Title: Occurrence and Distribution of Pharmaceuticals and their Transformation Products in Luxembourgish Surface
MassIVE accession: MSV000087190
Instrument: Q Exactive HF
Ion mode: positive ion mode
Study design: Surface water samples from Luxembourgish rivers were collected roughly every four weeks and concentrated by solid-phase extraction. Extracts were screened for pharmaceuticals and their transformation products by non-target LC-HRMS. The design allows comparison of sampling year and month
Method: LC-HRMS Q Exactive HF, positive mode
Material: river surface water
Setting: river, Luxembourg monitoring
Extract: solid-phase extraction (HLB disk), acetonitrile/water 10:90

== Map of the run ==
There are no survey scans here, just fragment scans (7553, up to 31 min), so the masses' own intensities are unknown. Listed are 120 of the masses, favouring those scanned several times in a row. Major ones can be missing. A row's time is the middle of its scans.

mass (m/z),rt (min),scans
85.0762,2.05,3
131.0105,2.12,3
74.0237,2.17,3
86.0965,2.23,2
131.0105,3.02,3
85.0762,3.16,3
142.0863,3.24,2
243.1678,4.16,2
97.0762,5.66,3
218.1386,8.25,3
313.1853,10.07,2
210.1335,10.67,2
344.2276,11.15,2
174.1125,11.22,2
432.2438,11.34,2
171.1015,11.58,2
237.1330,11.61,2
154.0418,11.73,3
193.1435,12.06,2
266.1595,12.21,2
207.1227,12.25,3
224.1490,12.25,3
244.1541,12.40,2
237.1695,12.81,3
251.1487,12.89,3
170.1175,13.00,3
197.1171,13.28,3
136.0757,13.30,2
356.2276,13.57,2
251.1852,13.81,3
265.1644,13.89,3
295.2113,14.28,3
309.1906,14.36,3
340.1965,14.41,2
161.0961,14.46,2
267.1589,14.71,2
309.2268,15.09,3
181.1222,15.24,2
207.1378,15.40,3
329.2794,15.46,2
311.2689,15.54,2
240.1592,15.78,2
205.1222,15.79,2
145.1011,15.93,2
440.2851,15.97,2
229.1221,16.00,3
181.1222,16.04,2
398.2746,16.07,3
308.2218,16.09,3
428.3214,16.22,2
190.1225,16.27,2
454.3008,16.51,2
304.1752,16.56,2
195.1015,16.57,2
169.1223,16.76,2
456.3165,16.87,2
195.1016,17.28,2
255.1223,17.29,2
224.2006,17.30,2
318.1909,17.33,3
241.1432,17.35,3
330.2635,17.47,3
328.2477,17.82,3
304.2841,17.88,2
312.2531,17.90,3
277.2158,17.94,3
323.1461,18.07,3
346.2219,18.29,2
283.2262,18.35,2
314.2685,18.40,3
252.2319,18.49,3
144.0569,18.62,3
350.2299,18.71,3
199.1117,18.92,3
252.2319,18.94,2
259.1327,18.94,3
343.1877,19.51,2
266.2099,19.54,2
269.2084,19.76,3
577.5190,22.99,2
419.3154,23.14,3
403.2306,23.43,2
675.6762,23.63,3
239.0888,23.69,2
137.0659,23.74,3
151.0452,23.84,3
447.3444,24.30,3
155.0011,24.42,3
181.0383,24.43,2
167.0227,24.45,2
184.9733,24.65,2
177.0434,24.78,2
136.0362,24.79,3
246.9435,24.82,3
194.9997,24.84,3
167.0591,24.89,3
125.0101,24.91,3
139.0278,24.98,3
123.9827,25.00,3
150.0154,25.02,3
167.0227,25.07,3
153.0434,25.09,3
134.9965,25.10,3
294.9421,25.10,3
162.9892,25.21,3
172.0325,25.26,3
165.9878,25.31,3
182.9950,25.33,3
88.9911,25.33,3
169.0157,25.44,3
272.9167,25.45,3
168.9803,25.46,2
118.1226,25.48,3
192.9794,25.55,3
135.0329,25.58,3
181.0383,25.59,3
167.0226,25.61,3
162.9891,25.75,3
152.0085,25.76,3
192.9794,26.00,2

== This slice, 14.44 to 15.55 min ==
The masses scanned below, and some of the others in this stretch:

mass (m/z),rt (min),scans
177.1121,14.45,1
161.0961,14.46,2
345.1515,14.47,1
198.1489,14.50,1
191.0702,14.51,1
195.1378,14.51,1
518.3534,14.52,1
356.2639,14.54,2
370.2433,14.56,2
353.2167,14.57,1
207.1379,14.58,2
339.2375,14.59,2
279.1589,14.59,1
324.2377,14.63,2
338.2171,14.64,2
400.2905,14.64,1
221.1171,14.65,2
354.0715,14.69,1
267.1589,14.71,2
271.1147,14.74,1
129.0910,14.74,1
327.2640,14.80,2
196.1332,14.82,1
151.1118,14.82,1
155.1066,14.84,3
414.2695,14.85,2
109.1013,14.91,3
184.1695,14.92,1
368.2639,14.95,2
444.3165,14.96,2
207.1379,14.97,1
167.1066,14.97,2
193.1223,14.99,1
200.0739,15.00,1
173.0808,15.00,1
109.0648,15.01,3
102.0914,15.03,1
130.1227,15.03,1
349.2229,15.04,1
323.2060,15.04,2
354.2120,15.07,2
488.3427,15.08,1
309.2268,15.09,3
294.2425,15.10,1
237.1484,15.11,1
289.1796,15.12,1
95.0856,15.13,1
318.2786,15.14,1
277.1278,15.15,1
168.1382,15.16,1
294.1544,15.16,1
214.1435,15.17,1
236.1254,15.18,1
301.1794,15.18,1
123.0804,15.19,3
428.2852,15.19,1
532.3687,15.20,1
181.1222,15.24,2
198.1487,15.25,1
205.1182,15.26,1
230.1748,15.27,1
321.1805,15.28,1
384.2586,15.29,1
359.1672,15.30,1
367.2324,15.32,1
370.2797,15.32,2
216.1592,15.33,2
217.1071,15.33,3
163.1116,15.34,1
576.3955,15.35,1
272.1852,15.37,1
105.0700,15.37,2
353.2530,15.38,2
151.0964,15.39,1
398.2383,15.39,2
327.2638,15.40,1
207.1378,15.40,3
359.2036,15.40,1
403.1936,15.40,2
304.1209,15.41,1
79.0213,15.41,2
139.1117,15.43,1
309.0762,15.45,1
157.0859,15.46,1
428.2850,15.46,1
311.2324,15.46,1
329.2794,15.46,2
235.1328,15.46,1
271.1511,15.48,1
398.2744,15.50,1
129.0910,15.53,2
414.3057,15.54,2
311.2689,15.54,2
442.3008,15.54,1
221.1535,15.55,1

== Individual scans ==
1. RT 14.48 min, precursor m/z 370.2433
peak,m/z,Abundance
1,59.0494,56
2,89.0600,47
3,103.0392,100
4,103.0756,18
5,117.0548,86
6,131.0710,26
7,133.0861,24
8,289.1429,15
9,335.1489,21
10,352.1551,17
Best ion formula, uncertain: C16H36NO8+.
Fragment ions:
  m/z 59.0494 C3H7O+
  m/z 89.0600 C4H9O2+
  m/z 103.0392 C4H7O3+
  m/z 103.0756 C5H11O2+
  m/z 117.0548 C5H9O3+
  m/z 131.0710 C6H11O3+
  m/z 133.0861 C6H13O3+

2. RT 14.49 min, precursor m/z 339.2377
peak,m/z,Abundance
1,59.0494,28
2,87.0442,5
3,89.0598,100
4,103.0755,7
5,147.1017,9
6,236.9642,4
Ion C16H35O7+, likely [M+H]+ of C16H34O7; structure open. Likely class: Organooxygen compounds.
Fragment ions:
  m/z 59.0494 C3H7O+
  m/z 87.0442 C4H7O2+
  m/z 89.0598 C4H9O2+
  m/z 103.0755 C5H11O2+
  m/z 147.1017 C7H15O3+

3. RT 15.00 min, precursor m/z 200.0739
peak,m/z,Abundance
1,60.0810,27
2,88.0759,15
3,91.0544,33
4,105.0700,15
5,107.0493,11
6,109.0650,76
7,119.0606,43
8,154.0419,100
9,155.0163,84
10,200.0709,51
Ion C9H14NO2S+, likely [M+H]+ of C9H13NO2S; structure open. Likely class: Benzene and substituted derivatives.
Fragment ions:
  m/z 60.0810 C3H10N+
  m/z 88.0759 C4H10NO+
  m/z 91.0544 C7H7+
  m/z 105.0700 C8H9+ loss of CH5NO2S
  m/z 107.0493 C7H7O+ loss of C2H7NOS
  m/z 109.0650 C7H9O+ loss of C2H5NOS
  m/z 155.0163 C7H7O2S+ loss of C2H7N

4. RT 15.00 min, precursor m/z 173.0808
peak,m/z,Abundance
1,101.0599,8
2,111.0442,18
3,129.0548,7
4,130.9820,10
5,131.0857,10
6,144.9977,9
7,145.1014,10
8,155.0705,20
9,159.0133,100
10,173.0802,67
Ion formula C8H13O4+; adduct and structure open. Possibly formed in the source.

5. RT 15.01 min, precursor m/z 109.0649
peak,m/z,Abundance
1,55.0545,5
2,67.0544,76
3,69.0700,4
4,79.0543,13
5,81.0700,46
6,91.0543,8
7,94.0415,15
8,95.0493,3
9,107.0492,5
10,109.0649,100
Ion formula C7H9O+; adduct and structure open.
Fragment ions:
  m/z 55.0545 C4H7+ loss of C3H2O
  m/z 67.0544 C5H7+ loss of C2H2O
  m/z 79.0543 C6H7+ loss of CH2O
  m/z 81.0700 C6H9+ loss of CO
  m/z 91.0543 C7H7+ loss of H2O
  m/z 94.0415 C6H6O+•
  m/z 95.0493 C6H7O+ loss of CH2
  m/z 109.0649 precursor

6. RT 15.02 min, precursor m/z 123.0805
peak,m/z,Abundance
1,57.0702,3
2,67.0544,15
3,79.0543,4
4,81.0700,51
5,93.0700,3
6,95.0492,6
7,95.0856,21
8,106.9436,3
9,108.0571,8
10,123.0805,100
Ion formula C8H11O+; adduct and structure open. Likely class: Phenols.
Fragment ions:
  m/z 57.0702 C4H9+ loss of C4H2O
  m/z 67.0544 C5H7+ loss of C3H4O
  m/z 79.0543 C6H7+ loss of C2H4O
  m/z 81.0700 C6H9+ loss of C2H2O
  m/z 93.0700 C7H9+ loss of CH2O
  m/z 95.0492 C6H7O+ loss of C2H4
  m/z 95.0856 C7H11+ loss of CO
  m/z 108.0571 C7H8O+•
  m/z 123.0805 precursor

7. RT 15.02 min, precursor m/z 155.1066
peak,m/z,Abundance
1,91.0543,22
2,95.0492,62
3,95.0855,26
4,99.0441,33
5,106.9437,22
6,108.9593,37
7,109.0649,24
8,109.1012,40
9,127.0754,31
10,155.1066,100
Ion C9H15O2+, likely [M+H]+ of C9H14O2; structure open.
Fragment ions:
  m/z 91.0543 C7H7+
  m/z 95.0492 C6H7O+ loss of C3H8O
  m/z 95.0855 C7H11+ loss of C2H4O2
  m/z 99.0441 C5H7O2+ loss of C4H8
  m/z 109.0649 C7H9O+ loss of C2H6O
  m/z 109.1012 C8H13+ loss of CH2O2
  m/z 127.0754 C7H11O2+ loss of C2H4
  m/z 155.1066 precursor

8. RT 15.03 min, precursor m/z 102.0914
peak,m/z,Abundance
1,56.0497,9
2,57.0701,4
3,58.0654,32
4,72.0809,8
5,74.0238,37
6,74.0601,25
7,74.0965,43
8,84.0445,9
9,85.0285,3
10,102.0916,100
Ion formula C5H12NO+; adduct and structure open. Possibly formed in the source.
Fragment ions:
  m/z 56.0497 C3H6N+ loss of C2H6O
  m/z 57.0701 C4H9+ loss of CH3NO
  m/z 58.0654 C3H8N+ loss of C2H4O
  m/z 72.0809 C4H10N+ loss of CH2O
  m/z 74.0601 C3H8NO+ loss of C2H4
  m/z 74.0965 C4H12N+ loss of CO
  m/z 102.0916 precursor

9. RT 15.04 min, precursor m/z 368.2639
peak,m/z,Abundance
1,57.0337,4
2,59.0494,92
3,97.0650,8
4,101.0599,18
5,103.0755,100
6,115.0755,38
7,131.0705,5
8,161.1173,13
Ion C17H38NO7+, likely [M+NH4]+ of C17H34O7; structure open.
Fragment ions:
  m/z 57.0337 C3H5O+
  m/z 59.0494 C3H7O+
  m/z 97.0650 C6H9O+
  m/z 101.0599 C5H9O2+
  m/z 103.0755 C5H11O2+
  m/z 115.0755 C6H11O2+
  m/z 131.0705 C6H11O3+
  m/z 161.1173 C8H17O3+

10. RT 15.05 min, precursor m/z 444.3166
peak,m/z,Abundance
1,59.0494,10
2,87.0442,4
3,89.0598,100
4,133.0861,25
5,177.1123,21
Ion C20H46NO9+, likely [M+NH4]+ of C20H42O9; structure open. Likely class: Organooxygen compounds.
Fragment ions:
  m/z 59.0494 C3H7O+
  m/z 87.0442 C4H7O2+
  m/z 89.0598 C4H9O2+
  m/z 133.0861 C6H13O3+
  m/z 177.1123 C8H17O4+
Chance of each structure for C20H42O9 [M+NH4]+:
  CC(O)COC(C)COC(C)COC(C)COCCOCCOCCOCCO (in silico) 12%
  CC(CO)OCC(C)OCC(C)OCC(C)OCCOCCOCCOCCO (in silico) 9%
  something else 79%

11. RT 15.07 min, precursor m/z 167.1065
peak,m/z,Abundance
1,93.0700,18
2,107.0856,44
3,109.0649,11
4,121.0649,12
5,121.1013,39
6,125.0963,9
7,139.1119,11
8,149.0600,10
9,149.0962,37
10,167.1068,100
Ion C10H15O2+, likely [M+H]+ of C10H14O2; structure open.
Fragment ions:
  m/z 93.0700 C7H9+ loss of C3H6O2
  m/z 107.0856 C8H11+ loss of C2H4O2
  m/z 109.0649 C7H9O+ loss of C3H6O
  m/z 121.0649 C8H9O+ loss of C2H6O
  m/z 121.1013 C9H13+ loss of CH2O2
  m/z 125.0963 C8H13O+ loss of C2H2O
  m/z 139.1119 C9H15O+ loss of CO
  m/z 149.0962 C10H13O+ loss of H2O
  m/z 167.1068 precursor

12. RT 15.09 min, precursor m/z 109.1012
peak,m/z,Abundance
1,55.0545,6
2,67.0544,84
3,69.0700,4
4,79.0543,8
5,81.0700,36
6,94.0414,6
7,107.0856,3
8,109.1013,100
Ion formula C8H13+; adduct and structure open.
Fragment ions:
  m/z 55.0545 C4H7+ loss of C4H6
  m/z 67.0544 C5H7+ loss of C3H6
  m/z 69.0700 C5H9+ loss of C3H4
  m/z 79.0543 C6H7+ loss of C2H6
  m/z 81.0700 C6H9+ loss of C2H4
  m/z 109.1013 precursor

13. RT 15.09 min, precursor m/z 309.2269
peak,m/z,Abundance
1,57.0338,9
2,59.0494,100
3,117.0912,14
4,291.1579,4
Ion C15H33O6+, likely [M+H]+ of C15H32O6; structure open. Likely class: Organooxygen compounds.
Fragment ions:
  m/z 57.0338 C3H5O+
  m/z 59.0494 C3H7O+
  m/z 117.0912 C6H13O2+
Chance of each structure for C15H32O6 [M+H]+:
  PPG (5), CC(O)COC(C)COC(C)COC(C)COC(C)CO 24%
  something else 76%

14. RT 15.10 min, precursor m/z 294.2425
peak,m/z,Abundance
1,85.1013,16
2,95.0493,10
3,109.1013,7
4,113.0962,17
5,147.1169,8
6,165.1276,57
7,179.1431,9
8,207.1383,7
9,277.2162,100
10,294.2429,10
Ion formula C18H32NO2+; adduct and structure open.
Fragment ions:
  m/z 85.1013 C6H13+
  m/z 95.0493 C6H7O+
  m/z 109.1013 C8H13+
  m/z 113.0962 C7H13O+
  m/z 147.1169 C11H15+
  m/z 165.1276 C11H17O+
  m/z 179.1431 C12H19O+
  m/z 207.1383 C13H19O2+ loss of C5H13N
  m/z 277.2162 C18H29O2+ loss of NH3
  m/z 294.2429 precursor

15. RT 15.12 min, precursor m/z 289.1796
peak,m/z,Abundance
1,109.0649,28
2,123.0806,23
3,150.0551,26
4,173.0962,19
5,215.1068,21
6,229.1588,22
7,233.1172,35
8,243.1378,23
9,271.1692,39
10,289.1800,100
Ion formula C18H25O3+; adduct and structure open.
Fragment ions:
  m/z 109.0649 C7H9O+
  m/z 123.0806 C8H11O+
  m/z 173.0962 C12H13O+
  m/z 215.1068 C14H15O2+ loss of C4H10O
  m/z 229.1588 C16H21O+ loss of C2H4O2
  m/z 233.1172 C14H17O3+ loss of C4H8
  m/z 243.1378 C16H19O2+ loss of C2H6O
  m/z 271.1692 C18H23O2+ loss of H2O
  m/z 289.1800 precursor

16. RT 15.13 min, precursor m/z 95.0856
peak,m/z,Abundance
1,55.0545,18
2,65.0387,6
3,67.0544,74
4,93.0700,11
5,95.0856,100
Ion formula C7H11+; adduct and structure open.
Fragment ions:
  m/z 55.0545 C4H7+ loss of C3H4
  m/z 65.0387 C5H5+ loss of C2H6
  m/z 67.0544 C5H7+ loss of C2H4
  m/z 95.0856 precursor

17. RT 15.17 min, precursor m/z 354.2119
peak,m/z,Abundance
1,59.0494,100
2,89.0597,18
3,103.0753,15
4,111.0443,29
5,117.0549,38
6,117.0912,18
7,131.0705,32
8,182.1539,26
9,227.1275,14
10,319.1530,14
Best ion formula, uncertain: C15H32NO8+. The call may need more than this one scan.
Fragment ions:
  m/z 59.0494 C3H7O+
  m/z 89.0597 C4H9O2+
  m/z 103.0753 C5H11O2+
  m/z 111.0443 C6H7O2+
  m/z 117.0549 C5H9O3+
  m/z 117.0912 C6H13O2+
  m/z 131.0705 C6H11O3+
  m/z 182.1539 C11H20NO+
  m/z 227.1275 C12H19O4+

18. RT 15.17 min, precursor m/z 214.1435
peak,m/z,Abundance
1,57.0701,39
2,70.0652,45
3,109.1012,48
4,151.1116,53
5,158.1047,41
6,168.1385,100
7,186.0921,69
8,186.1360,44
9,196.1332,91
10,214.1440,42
Ion formula C11H20NO3+; adduct and structure open.
Fragment ions:
  m/z 57.0701 C4H9+
  m/z 70.0652 C4H8N+
  m/z 109.1012 C8H13+
  m/z 151.1116 C10H15O+ loss of CH5NO2
  m/z 168.1385 C10H18NO+ loss of CH2O2
  m/z 196.1332 C11H18NO2+ loss of H2O
  m/z 214.1440 precursor

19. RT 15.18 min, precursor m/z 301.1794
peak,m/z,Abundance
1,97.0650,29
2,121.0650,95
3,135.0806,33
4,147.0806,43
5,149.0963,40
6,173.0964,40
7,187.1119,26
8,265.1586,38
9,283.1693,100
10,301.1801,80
Ion C19H25O3+, likely [M+H]+ of C19H24O3; structure open. Likely class: Steroids and steroid derivatives.
Fragment ions:
  m/z 97.0650 C6H9O+
  m/z 121.0650 C8H9O+
  m/z 135.0806 C9H11O+
  m/z 147.0806 C10H11O+
  m/z 149.0963 C10H13O+
  m/z 173.0964 C12H13O+
  m/z 187.1119 C13H15O+
  m/z 265.1586 C19H21O+ loss of 2 H2O
  m/z 283.1693 C19H23O2+ loss of H2O
  m/z 301.1801 precursor
Chance of each structure for C19H24O3 [M+H]+:
  CC12C=CC(=O)C=C1CCC1C2C(O)CC2(C)C(=O)CCC12 14%
  CC12C=CC(=O)CC1=CC(O)C1C2CCC2(C)C(=O)CCC12 4%
  CC12C=CC(=O)C=C1CCC1C2CC(O)C2(C)C(=O)CCC12 3%
  14-Hydroxyandrosta-1,4-diene-3,17-dione, CC12C=CC(=O)C=C1CCC1C2CCC2(C)C(=O)CCC12O 3%
  something else 76%

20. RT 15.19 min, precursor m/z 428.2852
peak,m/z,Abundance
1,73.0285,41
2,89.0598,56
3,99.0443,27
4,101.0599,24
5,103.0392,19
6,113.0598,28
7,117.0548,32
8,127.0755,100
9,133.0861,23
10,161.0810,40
Ion C19H42NO9+, likely [M+NH4]+ of C19H38O9; structure open.
Fragment ions:
  m/z 73.0285 C3H5O2+
  m/z 89.0598 C4H9O2+
  m/z 99.0443 C5H7O2+
  m/z 101.0599 C5H9O2+
  m/z 103.0392 C4H7O3+
  m/z 113.0598 C6H9O2+
  m/z 117.0548 C5H9O3+
  m/z 127.0755 C7H11O2+
  m/z 133.0861 C6H13O3+
  m/z 161.0810 C7H13O4+
Chance of each structure for C19H38O9 [M+NH4]+:
  CC(C)(C)OC(=O)CCOCCOCCOCCOCCOCCOCCO 22%
  something else 78%

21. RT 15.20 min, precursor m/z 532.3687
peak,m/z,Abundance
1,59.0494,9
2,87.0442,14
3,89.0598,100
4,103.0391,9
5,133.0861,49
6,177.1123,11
Ion C24H54NO11+, likely [M+NH4]+ of C24H50O11; structure open. Likely class: Organooxygen compounds.
Fragment ions:
  m/z 59.0494 C3H7O+
  m/z 87.0442 C4H7O2+
  m/z 89.0598 C4H9O2+
  m/z 103.0391 C4H7O3+
  m/z 133.0861 C6H13O3+
  m/z 177.1123 C8H17O4+
Chance of each structure for C24H50O11 [M+NH4]+:
  CC(CO)OCC(C)OCC(C)OCC(C)OCCOCCOCCOCCOCCOCCO (in silico) 8%
  CCCCOCCOCCOCCOCCOCCOCCOCCOCCOCCOCCO 8%
  CCC(C)OCCOCCOCCOCCOCCOCCOCCOCCOCCOCCO 4%
  something else 80%

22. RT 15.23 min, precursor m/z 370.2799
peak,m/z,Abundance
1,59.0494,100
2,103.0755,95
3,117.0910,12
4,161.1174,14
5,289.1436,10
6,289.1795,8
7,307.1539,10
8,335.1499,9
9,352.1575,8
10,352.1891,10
Ion C17H40NO7+, likely [M+NH4]+ of C17H36O7; structure open. Likely class: Organooxygen compounds.
Fragment ions:
  m/z 59.0494 C3H7O+
  m/z 103.0755 C5H11O2+
  m/z 117.0910 C6H13O2+
  m/z 161.1174 C8H17O3+
Chance of each structure for C17H36O7 [M+NH4]+:
  CC(O)COC(C)COC(C)COC(C)COC(C)COCCO (in silico) 10%
  CC(CO)OCC(C)OCC(C)OCC(C)OCC(C)OCCO (in silico) 3%
  something else 87%

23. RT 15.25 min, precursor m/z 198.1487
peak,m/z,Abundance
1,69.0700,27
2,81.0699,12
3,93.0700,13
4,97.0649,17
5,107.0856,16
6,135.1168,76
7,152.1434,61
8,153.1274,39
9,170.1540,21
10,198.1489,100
Ion formula C11H20NO2+; adduct and structure open.
Fragment ions:
  m/z 69.0700 C5H9+
  m/z 81.0699 C6H9+
  m/z 93.0700 C7H9+
  m/z 97.0649 C6H9O+
  m/z 107.0856 C8H11+ loss of C3H9NO2
  m/z 135.1168 C10H15+ loss of CH5NO2
  m/z 152.1434 C10H18N+ loss of CH2O2
  m/z 153.1274 C10H17O+ loss of CH3NO
  m/z 170.1540 C10H20NO+ loss of CO
  m/z 198.1489 precursor

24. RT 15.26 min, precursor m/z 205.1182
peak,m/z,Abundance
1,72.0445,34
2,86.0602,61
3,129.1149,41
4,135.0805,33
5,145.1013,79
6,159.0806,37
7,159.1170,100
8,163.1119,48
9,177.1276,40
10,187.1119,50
Low-mass fragments fit 86.0602 C4H8NO+, 72.0445 C3H6NO+. No formula scored well. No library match.

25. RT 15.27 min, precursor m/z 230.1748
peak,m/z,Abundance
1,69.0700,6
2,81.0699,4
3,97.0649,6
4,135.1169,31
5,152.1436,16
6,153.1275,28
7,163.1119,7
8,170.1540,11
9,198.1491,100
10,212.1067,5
Ion C12H24NO3+, likely [M+H]+ of C12H23NO3; structure open. Likely class: Fatty Acyls.
Fragment ions:
  m/z 69.0700 C5H9+
  m/z 81.0699 C6H9+
  m/z 97.0649 C6H9O+
  m/z 135.1169 C10H15+
  m/z 152.1436 C10H18N+ loss of C2H6O3
  m/z 153.1275 C10H17O+ loss of C2H7NO2
  m/z 163.1119 C11H15O+
  m/z 170.1540 C10H20NO+ loss of C2H4O2
  m/z 198.1491 C11H20NO2+ loss of CH4O

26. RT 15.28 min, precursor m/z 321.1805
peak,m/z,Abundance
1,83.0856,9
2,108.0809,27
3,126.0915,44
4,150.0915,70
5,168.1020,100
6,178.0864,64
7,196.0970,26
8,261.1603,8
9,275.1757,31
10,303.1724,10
Ion C17H25N2O4+, likely [M+H]+ of C17H24N2O4; structure open.
Fragment ions:
  m/z 83.0856 C6H11+
  m/z 108.0809 C7H10N+
  m/z 126.0915 C7H12NO+
  m/z 150.0915 C9H12NO+
  m/z 168.1020 C9H14NO2+
  m/z 178.0864 C10H12NO2+
  m/z 196.0970 C10H14NO3+
  m/z 261.1603 C15H21N2O2+ loss of C2H4O2
  m/z 275.1757 C16H23N2O2+ loss of CH2O2

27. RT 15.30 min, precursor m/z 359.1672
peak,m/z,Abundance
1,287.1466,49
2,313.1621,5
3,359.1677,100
Ion C15H28NaO8+, likely [M+Na]+ of C15H28O8; structure open. Likely class: Carboxylic acids and derivatives.
Fragment ions:
  m/z 287.1466 C12H24NaO6+ loss of C3H4O2
  m/z 313.1621 C14H26NaO6+ loss of CH2O2
  m/z 359.1677 precursor
Chance of each structure for C15H28O8 [M+Na]+:
  C=COCCOCCOCCOCCOCCOCCC(=O)O 12%
  something else 88%

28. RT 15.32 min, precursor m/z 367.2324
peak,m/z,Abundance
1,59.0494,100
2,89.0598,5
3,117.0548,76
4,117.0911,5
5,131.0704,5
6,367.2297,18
Best ion formula, uncertain: C17H35O8+.
Fragment ions:
  m/z 59.0494 C3H7O+
  m/z 89.0598 C4H9O2+
  m/z 117.0548 C5H9O3+
  m/z 117.0911 C6H13O2+
  m/z 131.0704 C6H11O3+
  m/z 367.2297 precursor

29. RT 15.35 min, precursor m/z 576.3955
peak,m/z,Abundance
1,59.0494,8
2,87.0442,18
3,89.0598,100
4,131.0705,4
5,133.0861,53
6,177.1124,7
Ion C26H58NO12+, likely [M+NH4]+ of C26H54O12; structure open. Likely class: Organooxygen compounds.
Fragment ions:
  m/z 59.0494 C3H7O+
  m/z 87.0442 C4H7O2+
  m/z 89.0598 C4H9O2+
  m/z 131.0705 C6H11O3+
  m/z 133.0861 C6H13O3+
  m/z 177.1124 C8H17O4+
Chance of each structure for C26H54O12 [M+NH4]+:
  COCCOCCOCCOCCOCCOCCOCCOCCOCCOCCOCCOC(C)C 21%
  CCCOCCOCCOCCOCCOCCOCCOCCOCCOCCOCCOCCOC 9%
  CCCOCCOCCOCCOCC(COCCOCCOCCOC)OCCOCCOCCOC 4%
  something else 66%

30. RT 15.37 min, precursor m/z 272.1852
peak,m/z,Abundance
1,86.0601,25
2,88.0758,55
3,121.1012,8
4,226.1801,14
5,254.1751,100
Ion C14H26NO4+, likely [M+H]+ of C14H25NO4; structure open. Likely class: Fatty Acyls.
Fragment ions:
  m/z 86.0601 C4H8NO+
  m/z 88.0758 C4H10NO+
  m/z 121.1012 C9H13+
  m/z 226.1801 C13H24NO2+ loss of CH2O2
  m/z 254.1751 C14H24NO3+ loss of H2O
Chance of each structure for C14H25NO4 [M+H]+:
  O=C(O)CCCCCCCCC(=O)N1CCOCC1 (in silico) 16%
  something else 84%

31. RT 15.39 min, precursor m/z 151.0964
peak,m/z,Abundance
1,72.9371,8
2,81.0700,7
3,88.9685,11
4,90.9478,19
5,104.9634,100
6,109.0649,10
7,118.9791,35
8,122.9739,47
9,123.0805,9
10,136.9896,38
Ion C6H15O4+, likely [M+H]+ of C6H14O4; structure open. Some main peaks are unassigned, so the spectrum may be mixed.

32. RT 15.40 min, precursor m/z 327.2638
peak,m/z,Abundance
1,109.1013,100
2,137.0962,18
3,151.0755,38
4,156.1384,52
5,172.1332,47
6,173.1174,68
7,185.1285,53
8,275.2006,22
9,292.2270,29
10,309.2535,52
Ion C18H35N2O3+, likely [M+H]+ of C18H34N2O3; structure open.
Fragment ions:
  m/z 109.1013 C8H13+
  m/z 137.0962 C9H13O+
  m/z 151.0755 C9H11O2+
  m/z 156.1384 C9H18NO+
  m/z 172.1332 C9H18NO2+
  m/z 173.1174 C9H17O3+
  m/z 185.1285 C9H17N2O2+
  m/z 292.2270 C18H30NO2+ loss of H2O + NH3
  m/z 309.2535 C18H33N2O2+ loss of H2O

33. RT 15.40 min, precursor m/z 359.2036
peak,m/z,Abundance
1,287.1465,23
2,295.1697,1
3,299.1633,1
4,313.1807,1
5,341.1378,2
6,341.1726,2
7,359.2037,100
Ranked ion formulas (unconfirmed): C22H31O2S+ 0.13. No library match.

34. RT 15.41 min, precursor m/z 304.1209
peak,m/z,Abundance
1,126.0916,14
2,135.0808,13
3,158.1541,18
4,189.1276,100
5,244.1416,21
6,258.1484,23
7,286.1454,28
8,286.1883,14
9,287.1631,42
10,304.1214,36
Low-mass fragments fit 158.1541 C9H20NO+, 135.0808 C9H11O+, 126.0916 C7H12NO+. No formula scored well. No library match.

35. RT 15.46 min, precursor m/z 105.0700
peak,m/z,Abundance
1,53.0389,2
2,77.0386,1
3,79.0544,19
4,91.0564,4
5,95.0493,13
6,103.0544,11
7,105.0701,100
Ion formula C8H9+; adduct and structure open.

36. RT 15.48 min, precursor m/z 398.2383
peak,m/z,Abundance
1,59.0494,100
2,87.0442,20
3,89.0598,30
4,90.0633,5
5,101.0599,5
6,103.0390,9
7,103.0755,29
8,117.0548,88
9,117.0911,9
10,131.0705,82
Ion C17H36NO9+, likely [M+NH4]+ of C17H32O9; structure open. Likely class: Carboxylic acids and derivatives.
Fragment ions:
  m/z 59.0494 C3H7O+
  m/z 87.0442 C4H7O2+
  m/z 89.0598 C4H9O2+
  m/z 101.0599 C5H9O2+
  m/z 103.0390 C4H7O3+
  m/z 103.0755 C5H11O2+
  m/z 117.0548 C5H9O3+
  m/z 117.0911 C6H13O2+
  m/z 131.0705 C6H11O3+

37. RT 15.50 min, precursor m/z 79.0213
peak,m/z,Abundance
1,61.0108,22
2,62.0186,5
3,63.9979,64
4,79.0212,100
C2H6OS, seen as [M+H]+; assigned to Dimethyl sulfoxide, C[S+](C)[O-].
Fragment ions:
  m/z 61.0108 C2H5S+ loss of H2O
  m/z 79.0212 precursor
Chance of each structure for C2H6OS [M+H]+:
  Dimethyl sulfoxide, C[S+](C)[O-] 90%
  something else 10%

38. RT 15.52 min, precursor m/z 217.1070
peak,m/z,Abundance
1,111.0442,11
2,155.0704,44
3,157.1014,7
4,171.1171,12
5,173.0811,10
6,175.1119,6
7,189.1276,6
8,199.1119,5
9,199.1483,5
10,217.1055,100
Ranked ion formulas (unconfirmed): C10H17O5+ 0.62. If right, neutral C10H16O5, [M+H]+. If C10H17O5+: peaks explained: 173.0811 C8H13O4+, 155.0704 C8H11O3+, 111.0442 C6H7O2+. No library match.

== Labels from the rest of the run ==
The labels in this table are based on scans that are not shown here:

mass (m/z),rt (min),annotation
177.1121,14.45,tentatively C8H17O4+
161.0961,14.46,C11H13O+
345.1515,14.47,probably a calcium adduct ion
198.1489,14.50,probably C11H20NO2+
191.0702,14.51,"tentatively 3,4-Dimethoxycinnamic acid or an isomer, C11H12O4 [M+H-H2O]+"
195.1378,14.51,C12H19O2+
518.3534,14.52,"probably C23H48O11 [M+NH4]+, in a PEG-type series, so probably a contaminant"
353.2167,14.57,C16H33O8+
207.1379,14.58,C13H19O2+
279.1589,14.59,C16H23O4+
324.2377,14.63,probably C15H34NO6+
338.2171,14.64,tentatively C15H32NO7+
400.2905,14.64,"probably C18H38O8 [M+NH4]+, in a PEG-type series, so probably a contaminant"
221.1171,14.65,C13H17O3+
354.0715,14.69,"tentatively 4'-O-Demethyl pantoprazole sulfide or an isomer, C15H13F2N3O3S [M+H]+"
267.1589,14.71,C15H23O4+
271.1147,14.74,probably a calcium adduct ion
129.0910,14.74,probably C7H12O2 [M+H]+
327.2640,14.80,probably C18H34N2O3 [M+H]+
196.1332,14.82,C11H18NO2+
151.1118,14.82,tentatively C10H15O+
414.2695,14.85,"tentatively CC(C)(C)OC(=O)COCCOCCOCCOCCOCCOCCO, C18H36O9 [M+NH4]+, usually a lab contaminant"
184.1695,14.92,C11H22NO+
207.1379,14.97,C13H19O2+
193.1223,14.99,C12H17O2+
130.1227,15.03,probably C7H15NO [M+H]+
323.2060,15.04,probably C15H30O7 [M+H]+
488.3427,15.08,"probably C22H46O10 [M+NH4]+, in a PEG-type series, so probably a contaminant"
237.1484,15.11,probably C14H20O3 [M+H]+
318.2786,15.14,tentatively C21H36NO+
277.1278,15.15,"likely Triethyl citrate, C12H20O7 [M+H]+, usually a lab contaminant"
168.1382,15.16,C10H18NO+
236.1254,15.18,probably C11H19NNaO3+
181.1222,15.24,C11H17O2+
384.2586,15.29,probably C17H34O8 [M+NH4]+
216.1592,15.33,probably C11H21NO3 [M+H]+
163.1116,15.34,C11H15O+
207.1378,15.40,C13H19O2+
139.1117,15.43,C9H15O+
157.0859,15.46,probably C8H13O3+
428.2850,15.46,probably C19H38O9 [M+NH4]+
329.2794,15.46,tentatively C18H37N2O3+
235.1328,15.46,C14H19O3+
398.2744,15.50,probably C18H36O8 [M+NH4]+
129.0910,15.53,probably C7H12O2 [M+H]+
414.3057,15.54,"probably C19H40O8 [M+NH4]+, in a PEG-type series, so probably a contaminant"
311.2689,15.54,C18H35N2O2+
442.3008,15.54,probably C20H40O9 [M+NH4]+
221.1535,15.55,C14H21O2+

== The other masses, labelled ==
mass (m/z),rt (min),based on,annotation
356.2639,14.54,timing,probably [M+NH4]+ of the molecule that gives 339.2375 (C16H34O7)
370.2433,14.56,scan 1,tentatively C16H36NO8+
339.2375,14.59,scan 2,probably C16H34O7 [M+H]+
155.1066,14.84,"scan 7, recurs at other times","probably C9H14O2 [M+H]+ (perhaps background, or a peak's tail)"
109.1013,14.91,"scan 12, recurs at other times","C8H13+ (perhaps background, or a peak's tail)"
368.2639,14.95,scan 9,probably C17H34O7 [M+NH4]+
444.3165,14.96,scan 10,"probably C20H42O9 [M+NH4]+, in a PEG-type series, so probably a contaminant"
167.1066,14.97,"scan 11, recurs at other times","probably C10H14O2 [M+H]+ (perhaps background, or a peak's tail)"
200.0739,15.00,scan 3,probably C9H13NO2S [M+H]+
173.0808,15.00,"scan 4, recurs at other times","probably C8H13O4+ (perhaps background, or a peak's tail)"
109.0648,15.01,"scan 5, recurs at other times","C7H9O+ (perhaps background, or a peak's tail)"
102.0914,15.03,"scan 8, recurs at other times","C5H12NO+ (perhaps background, or a peak's tail)"
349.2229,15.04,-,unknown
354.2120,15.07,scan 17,tentatively C15H32NO8+
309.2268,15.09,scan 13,probably C15H32O6 [M+H]+
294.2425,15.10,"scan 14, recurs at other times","C18H32NO2+ (perhaps background, or a peak's tail)"
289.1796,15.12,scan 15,C18H25O3+
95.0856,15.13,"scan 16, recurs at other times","C7H11+ (perhaps background, or a peak's tail)"
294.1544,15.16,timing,"probably [M+NH4]+ of the molecule that gives 277.1278 (likely Triethyl citrate), usually a lab contaminant"
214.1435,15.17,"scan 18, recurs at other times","C11H20NO3+ (perhaps background, or a peak's tail)"
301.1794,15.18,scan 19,probably C19H24O3 [M+H]+
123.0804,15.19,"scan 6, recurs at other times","C8H11O+ (perhaps background, or a peak's tail)"
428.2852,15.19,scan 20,probably C19H38O9 [M+NH4]+
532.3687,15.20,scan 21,"probably C24H50O11 [M+NH4]+, in a PEG-type series, so probably a contaminant"
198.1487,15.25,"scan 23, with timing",probably [M+H-H2O]+ of the molecule that gives 216.1592 (C11H21NO3)
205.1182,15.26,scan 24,unknown
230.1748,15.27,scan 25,probably C12H23NO3 [M+H]+
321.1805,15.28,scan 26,probably C17H24N2O4 [M+H]+
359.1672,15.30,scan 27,probably C15H28O8 [M+Na]+
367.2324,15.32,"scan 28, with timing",probably [M+H]+ of the molecule that gives 384.2586 (C17H34O8)
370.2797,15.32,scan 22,"probably C17H36O7 [M+NH4]+, in a PEG-type series, so probably a contaminant"
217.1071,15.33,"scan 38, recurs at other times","unknown (perhaps background, or a peak's tail)"
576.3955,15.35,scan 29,"probably C26H54O12 [M+NH4]+, in a PEG-type series, so probably a contaminant"
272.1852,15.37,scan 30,probably C14H25NO4 [M+H]+
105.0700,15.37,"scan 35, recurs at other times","probably C8H9+ (perhaps background, or a peak's tail)"
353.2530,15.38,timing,"probably [M+H]+ of the molecule that gives 370.2797 (C17H36O7), in a PEG-type series, so probably a contaminant"
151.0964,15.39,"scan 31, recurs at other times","probably C6H14O4 [M+H]+ (the spectrum may be mixed) (perhaps background, or a peak's tail)"
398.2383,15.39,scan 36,probably C17H32O9 [M+NH4]+
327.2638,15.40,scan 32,probably C18H34N2O3 [M+H]+
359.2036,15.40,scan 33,unknown
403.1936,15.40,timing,probably [M+Na]+ of the molecule that gives 398.2383 (C17H32O9)
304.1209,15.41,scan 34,unknown
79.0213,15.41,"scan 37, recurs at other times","Dimethyl sulfoxide, C2H6OS [M+H]+, usually a lab contaminant (perhaps background, or a peak's tail)"
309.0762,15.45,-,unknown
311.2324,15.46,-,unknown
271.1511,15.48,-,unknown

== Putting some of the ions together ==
- At 14.59 min, 2 masses probably come from one molecule, C16H34O7: 339.2375 [M+H]+ and 356.2639 [M+NH4]+.
- At 15.15 min, 2 masses probably come from one molecule, likely Triethyl citrate (C12H20O7), usually a lab contaminant: 277.1278 [M+H]+ and 294.1544 [M+NH4]+.
- At 15.29 min, 2 masses probably come from one molecule, C17H34O8: 384.2586 [M+NH4]+ and 367.2324 [M+H]+.
- At 15.32 min, 2 masses probably come from one molecule, C17H36O7, in a PEG-type series, so probably a contaminant: 370.2797 [M+NH4]+ and 353.2530 [M+H]+.
- At 15.33 min, 2 masses probably come from one molecule, C11H21NO3: 216.1592 [M+H]+ and 198.1487 [M+H-H2O]+.
- At 15.39 min, 2 masses probably come from one molecule, C17H32O9: 398.2383 [M+NH4]+ and 403.1936 [M+Na]+.